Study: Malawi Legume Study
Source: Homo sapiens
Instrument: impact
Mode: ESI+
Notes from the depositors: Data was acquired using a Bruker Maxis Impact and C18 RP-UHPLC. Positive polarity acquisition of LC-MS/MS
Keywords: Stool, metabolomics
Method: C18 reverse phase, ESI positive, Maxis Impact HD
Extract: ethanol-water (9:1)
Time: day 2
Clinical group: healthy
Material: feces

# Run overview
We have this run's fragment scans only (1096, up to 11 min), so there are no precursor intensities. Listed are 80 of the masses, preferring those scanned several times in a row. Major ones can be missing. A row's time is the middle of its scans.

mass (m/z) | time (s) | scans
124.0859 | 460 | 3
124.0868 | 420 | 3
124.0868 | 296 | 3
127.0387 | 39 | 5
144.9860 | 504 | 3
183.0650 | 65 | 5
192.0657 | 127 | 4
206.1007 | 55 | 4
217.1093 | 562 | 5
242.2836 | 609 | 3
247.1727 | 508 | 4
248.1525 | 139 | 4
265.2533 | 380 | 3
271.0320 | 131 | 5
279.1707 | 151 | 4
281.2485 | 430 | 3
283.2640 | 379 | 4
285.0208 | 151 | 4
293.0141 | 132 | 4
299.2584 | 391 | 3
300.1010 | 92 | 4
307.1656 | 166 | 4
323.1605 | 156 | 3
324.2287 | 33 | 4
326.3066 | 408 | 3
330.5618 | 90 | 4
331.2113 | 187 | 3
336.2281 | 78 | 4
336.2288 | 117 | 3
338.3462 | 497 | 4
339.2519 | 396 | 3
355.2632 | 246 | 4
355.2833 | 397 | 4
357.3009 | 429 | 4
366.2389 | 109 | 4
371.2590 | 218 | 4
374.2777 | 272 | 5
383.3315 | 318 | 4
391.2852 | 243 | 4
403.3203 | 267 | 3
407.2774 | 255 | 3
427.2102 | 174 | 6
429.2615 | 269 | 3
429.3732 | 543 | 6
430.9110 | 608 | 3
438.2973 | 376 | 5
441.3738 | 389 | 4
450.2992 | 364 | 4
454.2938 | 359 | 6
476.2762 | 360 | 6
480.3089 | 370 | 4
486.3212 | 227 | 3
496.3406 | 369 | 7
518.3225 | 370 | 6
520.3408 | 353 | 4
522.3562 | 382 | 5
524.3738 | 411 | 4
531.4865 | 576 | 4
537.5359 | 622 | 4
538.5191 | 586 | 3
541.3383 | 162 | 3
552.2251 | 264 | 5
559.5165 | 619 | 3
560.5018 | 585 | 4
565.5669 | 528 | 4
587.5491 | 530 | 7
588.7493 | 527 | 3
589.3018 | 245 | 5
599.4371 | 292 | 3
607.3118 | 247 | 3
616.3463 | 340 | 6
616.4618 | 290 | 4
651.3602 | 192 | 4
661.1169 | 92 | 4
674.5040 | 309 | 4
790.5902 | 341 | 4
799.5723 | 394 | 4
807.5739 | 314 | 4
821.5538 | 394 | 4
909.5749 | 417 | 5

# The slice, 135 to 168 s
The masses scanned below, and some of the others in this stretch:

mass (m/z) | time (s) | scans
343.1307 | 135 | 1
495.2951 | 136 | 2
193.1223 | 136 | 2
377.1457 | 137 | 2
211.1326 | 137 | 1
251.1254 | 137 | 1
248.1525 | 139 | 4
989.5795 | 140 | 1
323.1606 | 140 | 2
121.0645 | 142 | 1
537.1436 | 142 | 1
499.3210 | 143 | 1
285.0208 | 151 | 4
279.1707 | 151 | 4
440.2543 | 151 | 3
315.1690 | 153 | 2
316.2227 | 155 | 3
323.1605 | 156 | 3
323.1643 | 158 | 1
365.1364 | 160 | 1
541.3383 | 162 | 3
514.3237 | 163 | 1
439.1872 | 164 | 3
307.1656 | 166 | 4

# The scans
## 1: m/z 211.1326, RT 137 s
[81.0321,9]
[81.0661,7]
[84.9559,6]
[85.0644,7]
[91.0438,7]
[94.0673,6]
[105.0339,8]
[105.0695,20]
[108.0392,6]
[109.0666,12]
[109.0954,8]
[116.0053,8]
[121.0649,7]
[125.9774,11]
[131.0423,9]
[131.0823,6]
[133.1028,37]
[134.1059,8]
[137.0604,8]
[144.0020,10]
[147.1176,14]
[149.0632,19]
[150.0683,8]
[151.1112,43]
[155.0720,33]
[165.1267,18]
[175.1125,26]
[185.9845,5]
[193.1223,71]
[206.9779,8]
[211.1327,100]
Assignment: Ion formula C12H19O3+; adduct and structure open.
Structure candidates for C12H18O3 [M+H]+, most likely first:
- Jasmonic acid, CCC=CCC1C(=O)CCC1CC(=O)O: 0.26
- none of these: 0.74
Assigned peaks:
- 211.1327 C12H19O3+ (precursor)
- 193.1223 C12H17O2+ (H2O lost)
- 175.1125 C12H15O+ (2 H2O lost)
- 165.1267 C11H17O+ (CH2O2 lost)
- 151.1112 C10H15O+ (C2H4O2 lost)
- 147.1176 C11H15+ (CH2O2 + H2O lost)
- 137.0604 C8H9O2+ (C4H10O lost)
- 121.0649 C8H9O+ (C4H10O2 lost)
- 105.0695 C8H9+
- 105.0339 C7H5O+
- 85.0644 C5H9O+

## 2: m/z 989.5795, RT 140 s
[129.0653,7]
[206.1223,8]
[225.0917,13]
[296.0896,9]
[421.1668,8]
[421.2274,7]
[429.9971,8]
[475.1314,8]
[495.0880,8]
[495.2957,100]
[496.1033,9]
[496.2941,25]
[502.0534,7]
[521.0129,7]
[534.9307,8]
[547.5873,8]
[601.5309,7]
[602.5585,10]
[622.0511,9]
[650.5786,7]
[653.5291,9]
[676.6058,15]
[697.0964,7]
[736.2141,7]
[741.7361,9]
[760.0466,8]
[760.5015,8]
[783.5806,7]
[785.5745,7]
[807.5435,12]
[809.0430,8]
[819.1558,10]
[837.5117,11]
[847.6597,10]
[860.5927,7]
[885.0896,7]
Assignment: Tentative composition C56H77N8O8+. This ion alone may not settle the call.
Assigned peaks:
- 225.0917 C15H13O2+
- 129.0653 C5H9N2O2+

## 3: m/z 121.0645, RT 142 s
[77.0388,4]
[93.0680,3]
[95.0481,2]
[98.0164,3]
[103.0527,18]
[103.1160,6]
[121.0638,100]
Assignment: Ion formula C8H9O+; adduct and structure open. A better scan would help confirm this.

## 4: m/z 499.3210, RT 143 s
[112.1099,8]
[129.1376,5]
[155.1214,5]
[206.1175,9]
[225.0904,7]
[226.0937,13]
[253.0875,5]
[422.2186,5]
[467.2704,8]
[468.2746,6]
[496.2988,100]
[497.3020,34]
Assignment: Ranked ion formulas (unconfirmed): C26H47N2O5S+ 0.18.

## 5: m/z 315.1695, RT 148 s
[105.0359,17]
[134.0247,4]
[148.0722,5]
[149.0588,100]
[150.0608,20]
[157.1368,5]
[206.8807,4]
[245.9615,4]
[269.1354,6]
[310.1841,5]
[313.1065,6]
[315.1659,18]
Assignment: Likely formula C18H22N2O3 ([M+H]+, ion C18H23N2O3+). A better scan would help confirm this.
Assigned peaks:
- 149.0588 C9H9O2+

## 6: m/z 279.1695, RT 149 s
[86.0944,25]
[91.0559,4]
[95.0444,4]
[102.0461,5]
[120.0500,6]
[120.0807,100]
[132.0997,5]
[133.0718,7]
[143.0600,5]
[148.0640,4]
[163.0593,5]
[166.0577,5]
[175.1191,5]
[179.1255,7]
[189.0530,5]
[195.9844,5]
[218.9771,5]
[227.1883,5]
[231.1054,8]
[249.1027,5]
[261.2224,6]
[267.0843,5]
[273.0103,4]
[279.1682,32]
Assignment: [M+H]+ of C15H22N2O3; a weak lead is Phenylalanylisoleucine, CCC(C)C(NC(=O)C(N)Cc1ccccc1)C(=O)O or something close to it. Likely class: Carboxylic acids and derivatives.
Structure candidates for C15H22N2O3 [M+H]+, most likely first:
- Phenylalanylisoleucine, CCC(C)C(NC(=O)C(N)Cc1ccccc1)C(=O)O: 0.14
- H-Phe-Leu-OH, CC(C)CC(NC(=O)C(N)Cc1ccccc1)C(=O)O: 0.04
- none of these: 0.82
Assigned peaks:
- 279.1682 C15H23N2O3+ (precursor)
- 143.0600 C9H7N2+
- 120.0807 C8H10N+

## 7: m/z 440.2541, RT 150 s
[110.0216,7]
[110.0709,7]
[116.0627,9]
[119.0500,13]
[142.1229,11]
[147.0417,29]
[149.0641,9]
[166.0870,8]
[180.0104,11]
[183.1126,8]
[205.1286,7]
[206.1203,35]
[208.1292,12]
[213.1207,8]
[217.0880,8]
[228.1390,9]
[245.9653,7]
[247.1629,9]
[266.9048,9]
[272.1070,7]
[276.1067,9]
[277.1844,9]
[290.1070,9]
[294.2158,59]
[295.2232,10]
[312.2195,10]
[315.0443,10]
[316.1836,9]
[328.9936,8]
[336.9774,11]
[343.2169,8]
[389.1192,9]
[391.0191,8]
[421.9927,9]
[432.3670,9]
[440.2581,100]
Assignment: Small ions: 166.0870 C9H12NO2+, 142.1229 C8H16NO+.

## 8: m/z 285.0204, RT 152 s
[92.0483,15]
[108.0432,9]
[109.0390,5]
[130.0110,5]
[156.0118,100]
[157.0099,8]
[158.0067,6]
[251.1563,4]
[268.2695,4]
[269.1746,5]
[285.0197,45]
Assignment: [M+H]+ of C10H9ClN4O2S; best candidate, uncertain: Sulfachloropyridazine, Nc1ccc(S(=O)(=O)Nc2ccc(Cl)nn2)cc1. Likely class: Benzene and substituted derivatives. A better scan would help confirm this.
Structure candidates for C10H9ClN4O2S [M+H]+, most likely first:
- Sulfachloropyridazine, Nc1ccc(S(=O)(=O)Nc2ccc(Cl)nn2)cc1: 0.54
- Sulfaclozine, Nc1ccc(S(=O)(=O)Nc2cncc(Cl)n2)cc1: 0.33
- sulfachlorpyrazine, Nc1ccc(S(=O)(=O)Nc2cnc(Cl)cn2)cc1: 0.03
- none of these: 0.10
Assigned peaks:
- 285.0197 C10H10ClN4O2S+ (precursor)
- 156.0118 C6H6NO2S+
- 109.0390 C5H5N2O+
- 92.0483 C6H6N+

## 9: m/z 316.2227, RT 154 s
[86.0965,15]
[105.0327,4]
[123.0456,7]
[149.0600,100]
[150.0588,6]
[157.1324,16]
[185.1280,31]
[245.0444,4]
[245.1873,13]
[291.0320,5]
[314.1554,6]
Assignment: Likely formula C15H29N3O4 ([M+H]+, ion C15H30N3O4+). A better scan would help confirm this.
Structure candidates for C15H29N3O4 [M+H]+, most likely first:
- Ala-Leu-Leu, CC(C)CC(NC(=O)C(CC(C)C)NC(=O)C(C)N)C(=O)O: 0.10
- Ala-Leu-Ile, CCC(C)C(NC(=O)C(CC(C)C)NC(=O)C(C)N)C(=O)O: 0.04
- Ala-Ile-Ile, CCC(C)C(NC(=O)C(NC(=O)C(C)N)C(C)CC)C(=O)O: 0.03
- Ala-Ile-Leu, CCC(C)C(NC(=O)C(C)N)C(=O)NC(CC(C)C)C(=O)O: 0.03
- none of these: 0.80
Assigned peaks:
- 245.1873 C12H25N2O3+ (C3H5NO lost)
- 185.1280 C9H17N2O2+
- 157.1324 C8H17N2O+
- 149.0600 C9H9O2+
- 105.0327 C7H5O+
- 86.0965 C5H12N+

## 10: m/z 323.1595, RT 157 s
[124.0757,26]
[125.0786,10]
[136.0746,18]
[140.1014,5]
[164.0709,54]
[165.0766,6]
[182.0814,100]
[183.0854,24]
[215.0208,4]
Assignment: Tentative composition C16H23N2O5+.
Assigned peaks:
- 182.0814 C9H12NO3+
- 164.0709 C9H10NO2+
- 136.0746 C8H10NO+
- 124.0757 C7H10NO+

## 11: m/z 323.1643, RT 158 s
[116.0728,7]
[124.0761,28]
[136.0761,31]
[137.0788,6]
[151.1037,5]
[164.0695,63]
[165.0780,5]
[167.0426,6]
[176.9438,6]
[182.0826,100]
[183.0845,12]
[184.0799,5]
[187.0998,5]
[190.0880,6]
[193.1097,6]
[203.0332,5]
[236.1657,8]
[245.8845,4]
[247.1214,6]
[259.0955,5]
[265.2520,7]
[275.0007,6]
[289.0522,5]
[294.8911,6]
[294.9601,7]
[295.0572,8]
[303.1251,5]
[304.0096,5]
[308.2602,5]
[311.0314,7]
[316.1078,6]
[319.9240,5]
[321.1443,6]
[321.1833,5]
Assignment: Small ions: 136.0761 C8H10NO+, 124.0761 C7H10NO+. Often a marker: 136.0761 (tyrosine immonium); isomers are possible.

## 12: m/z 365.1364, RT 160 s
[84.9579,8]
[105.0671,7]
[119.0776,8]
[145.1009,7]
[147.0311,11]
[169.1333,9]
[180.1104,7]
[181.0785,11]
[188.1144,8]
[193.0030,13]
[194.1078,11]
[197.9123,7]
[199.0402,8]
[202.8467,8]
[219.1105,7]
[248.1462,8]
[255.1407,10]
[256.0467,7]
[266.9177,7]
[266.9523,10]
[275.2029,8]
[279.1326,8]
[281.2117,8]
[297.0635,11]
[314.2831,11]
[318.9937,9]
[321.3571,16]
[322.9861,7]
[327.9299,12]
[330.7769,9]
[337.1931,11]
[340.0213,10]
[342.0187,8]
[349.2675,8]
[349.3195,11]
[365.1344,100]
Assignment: Tentative composition C20H22NaO5+. This ion alone may not settle the call. Some main peaks are unassigned, so the spectrum may be mixed.

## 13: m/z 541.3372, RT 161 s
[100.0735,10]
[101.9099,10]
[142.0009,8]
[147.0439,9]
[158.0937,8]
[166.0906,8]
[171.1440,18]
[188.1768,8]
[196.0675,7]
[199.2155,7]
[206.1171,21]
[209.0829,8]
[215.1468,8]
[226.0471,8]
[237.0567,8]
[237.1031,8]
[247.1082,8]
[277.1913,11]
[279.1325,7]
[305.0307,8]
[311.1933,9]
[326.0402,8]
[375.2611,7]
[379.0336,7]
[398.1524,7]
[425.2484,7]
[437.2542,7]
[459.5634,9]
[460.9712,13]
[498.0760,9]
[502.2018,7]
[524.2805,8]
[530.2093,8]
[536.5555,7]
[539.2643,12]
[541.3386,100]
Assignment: Tentative composition C30H45N4O5+. A better scan would help confirm this.

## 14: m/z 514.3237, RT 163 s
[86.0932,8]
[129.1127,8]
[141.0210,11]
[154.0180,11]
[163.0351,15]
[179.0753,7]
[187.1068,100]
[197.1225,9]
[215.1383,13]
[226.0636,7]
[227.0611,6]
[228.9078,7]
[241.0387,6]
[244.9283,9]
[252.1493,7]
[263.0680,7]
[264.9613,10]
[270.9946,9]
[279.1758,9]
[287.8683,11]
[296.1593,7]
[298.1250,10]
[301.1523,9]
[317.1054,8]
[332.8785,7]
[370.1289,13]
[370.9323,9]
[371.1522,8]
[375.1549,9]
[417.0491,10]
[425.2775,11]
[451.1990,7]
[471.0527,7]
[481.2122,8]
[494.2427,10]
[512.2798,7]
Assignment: Tentative composition C24H44N5O7+. A better scan would help confirm this.
Assigned peaks:
- 298.1250 C12H18N4O5+•
- 296.1593 C14H22N3O4+
- 279.1758 C20H23O+
- 252.1493 C16H18N3+
- 215.1383 C10H19N2O3+
- 187.1068 C8H15N2O3+
- 163.0351 C4H7N2O5+
- 129.1127 C5H13N4+

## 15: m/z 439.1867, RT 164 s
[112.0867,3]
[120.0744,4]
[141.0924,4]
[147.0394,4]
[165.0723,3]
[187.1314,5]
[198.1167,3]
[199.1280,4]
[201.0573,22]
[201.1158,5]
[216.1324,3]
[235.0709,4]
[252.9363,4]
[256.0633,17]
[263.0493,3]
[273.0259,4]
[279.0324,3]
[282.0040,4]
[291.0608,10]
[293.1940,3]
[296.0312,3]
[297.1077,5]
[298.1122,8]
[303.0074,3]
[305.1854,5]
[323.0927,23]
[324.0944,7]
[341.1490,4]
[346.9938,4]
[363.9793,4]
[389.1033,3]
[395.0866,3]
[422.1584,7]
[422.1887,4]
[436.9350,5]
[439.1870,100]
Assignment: Ion formula C24H27N2O6+; adduct and structure open. A better scan would help confirm this.

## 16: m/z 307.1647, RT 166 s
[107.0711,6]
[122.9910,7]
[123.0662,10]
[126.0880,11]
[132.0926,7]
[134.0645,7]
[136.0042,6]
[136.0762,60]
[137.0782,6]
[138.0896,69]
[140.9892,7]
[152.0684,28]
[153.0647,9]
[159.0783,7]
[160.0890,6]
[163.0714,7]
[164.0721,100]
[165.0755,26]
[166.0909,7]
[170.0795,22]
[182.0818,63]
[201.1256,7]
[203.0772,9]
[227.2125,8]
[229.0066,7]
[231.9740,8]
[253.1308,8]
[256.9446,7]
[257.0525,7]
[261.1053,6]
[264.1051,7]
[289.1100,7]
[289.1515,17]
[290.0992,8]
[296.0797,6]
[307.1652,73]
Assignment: Tentative composition C16H23N2O4+. A better scan would help confirm this.

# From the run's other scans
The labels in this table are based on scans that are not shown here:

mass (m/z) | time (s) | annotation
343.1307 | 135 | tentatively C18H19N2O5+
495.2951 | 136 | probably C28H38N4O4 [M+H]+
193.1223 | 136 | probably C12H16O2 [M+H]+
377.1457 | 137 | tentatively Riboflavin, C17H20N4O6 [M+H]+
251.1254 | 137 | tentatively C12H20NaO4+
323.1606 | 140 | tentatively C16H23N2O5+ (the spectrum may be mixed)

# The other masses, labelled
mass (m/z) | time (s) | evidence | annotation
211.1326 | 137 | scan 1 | C12H19O3+
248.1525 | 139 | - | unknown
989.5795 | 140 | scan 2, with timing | probably [2M+H]+ of the molecule that gives 495.2951 (C28H38N4O4)
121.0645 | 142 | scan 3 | probably C8H9O+
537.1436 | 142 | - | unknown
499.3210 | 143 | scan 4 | unknown
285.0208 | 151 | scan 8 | tentatively Sulfachloropyridazine, C10H9ClN4O2S [M+H]+, often an added standard
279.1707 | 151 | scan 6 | tentatively Phenylalanylisoleucine or an isomer, C15H22N2O3 [M+H]+
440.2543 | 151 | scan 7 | unknown
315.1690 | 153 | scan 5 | probably C18H22N2O3 [M+H]+
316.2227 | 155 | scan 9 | probably C15H29N3O4 [M+H]+
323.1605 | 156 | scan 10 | tentatively C16H23N2O5+
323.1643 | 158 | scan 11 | unknown
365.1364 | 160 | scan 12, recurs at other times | tentatively C20H22NaO5+ (the spectrum may be mixed) (perhaps background, or a peak's tail)
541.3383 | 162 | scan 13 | tentatively C30H45N4O5+
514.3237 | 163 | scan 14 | tentatively C24H44N5O7+
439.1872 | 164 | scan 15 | probably C24H27N2O6+
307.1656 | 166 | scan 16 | tentatively C16H23N2O4+

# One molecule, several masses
- At 136 s, 2 masses probably come from one molecule, C28H38N4O4: 495.2951 [M+H]+ and 989.5795 [2M+H]+.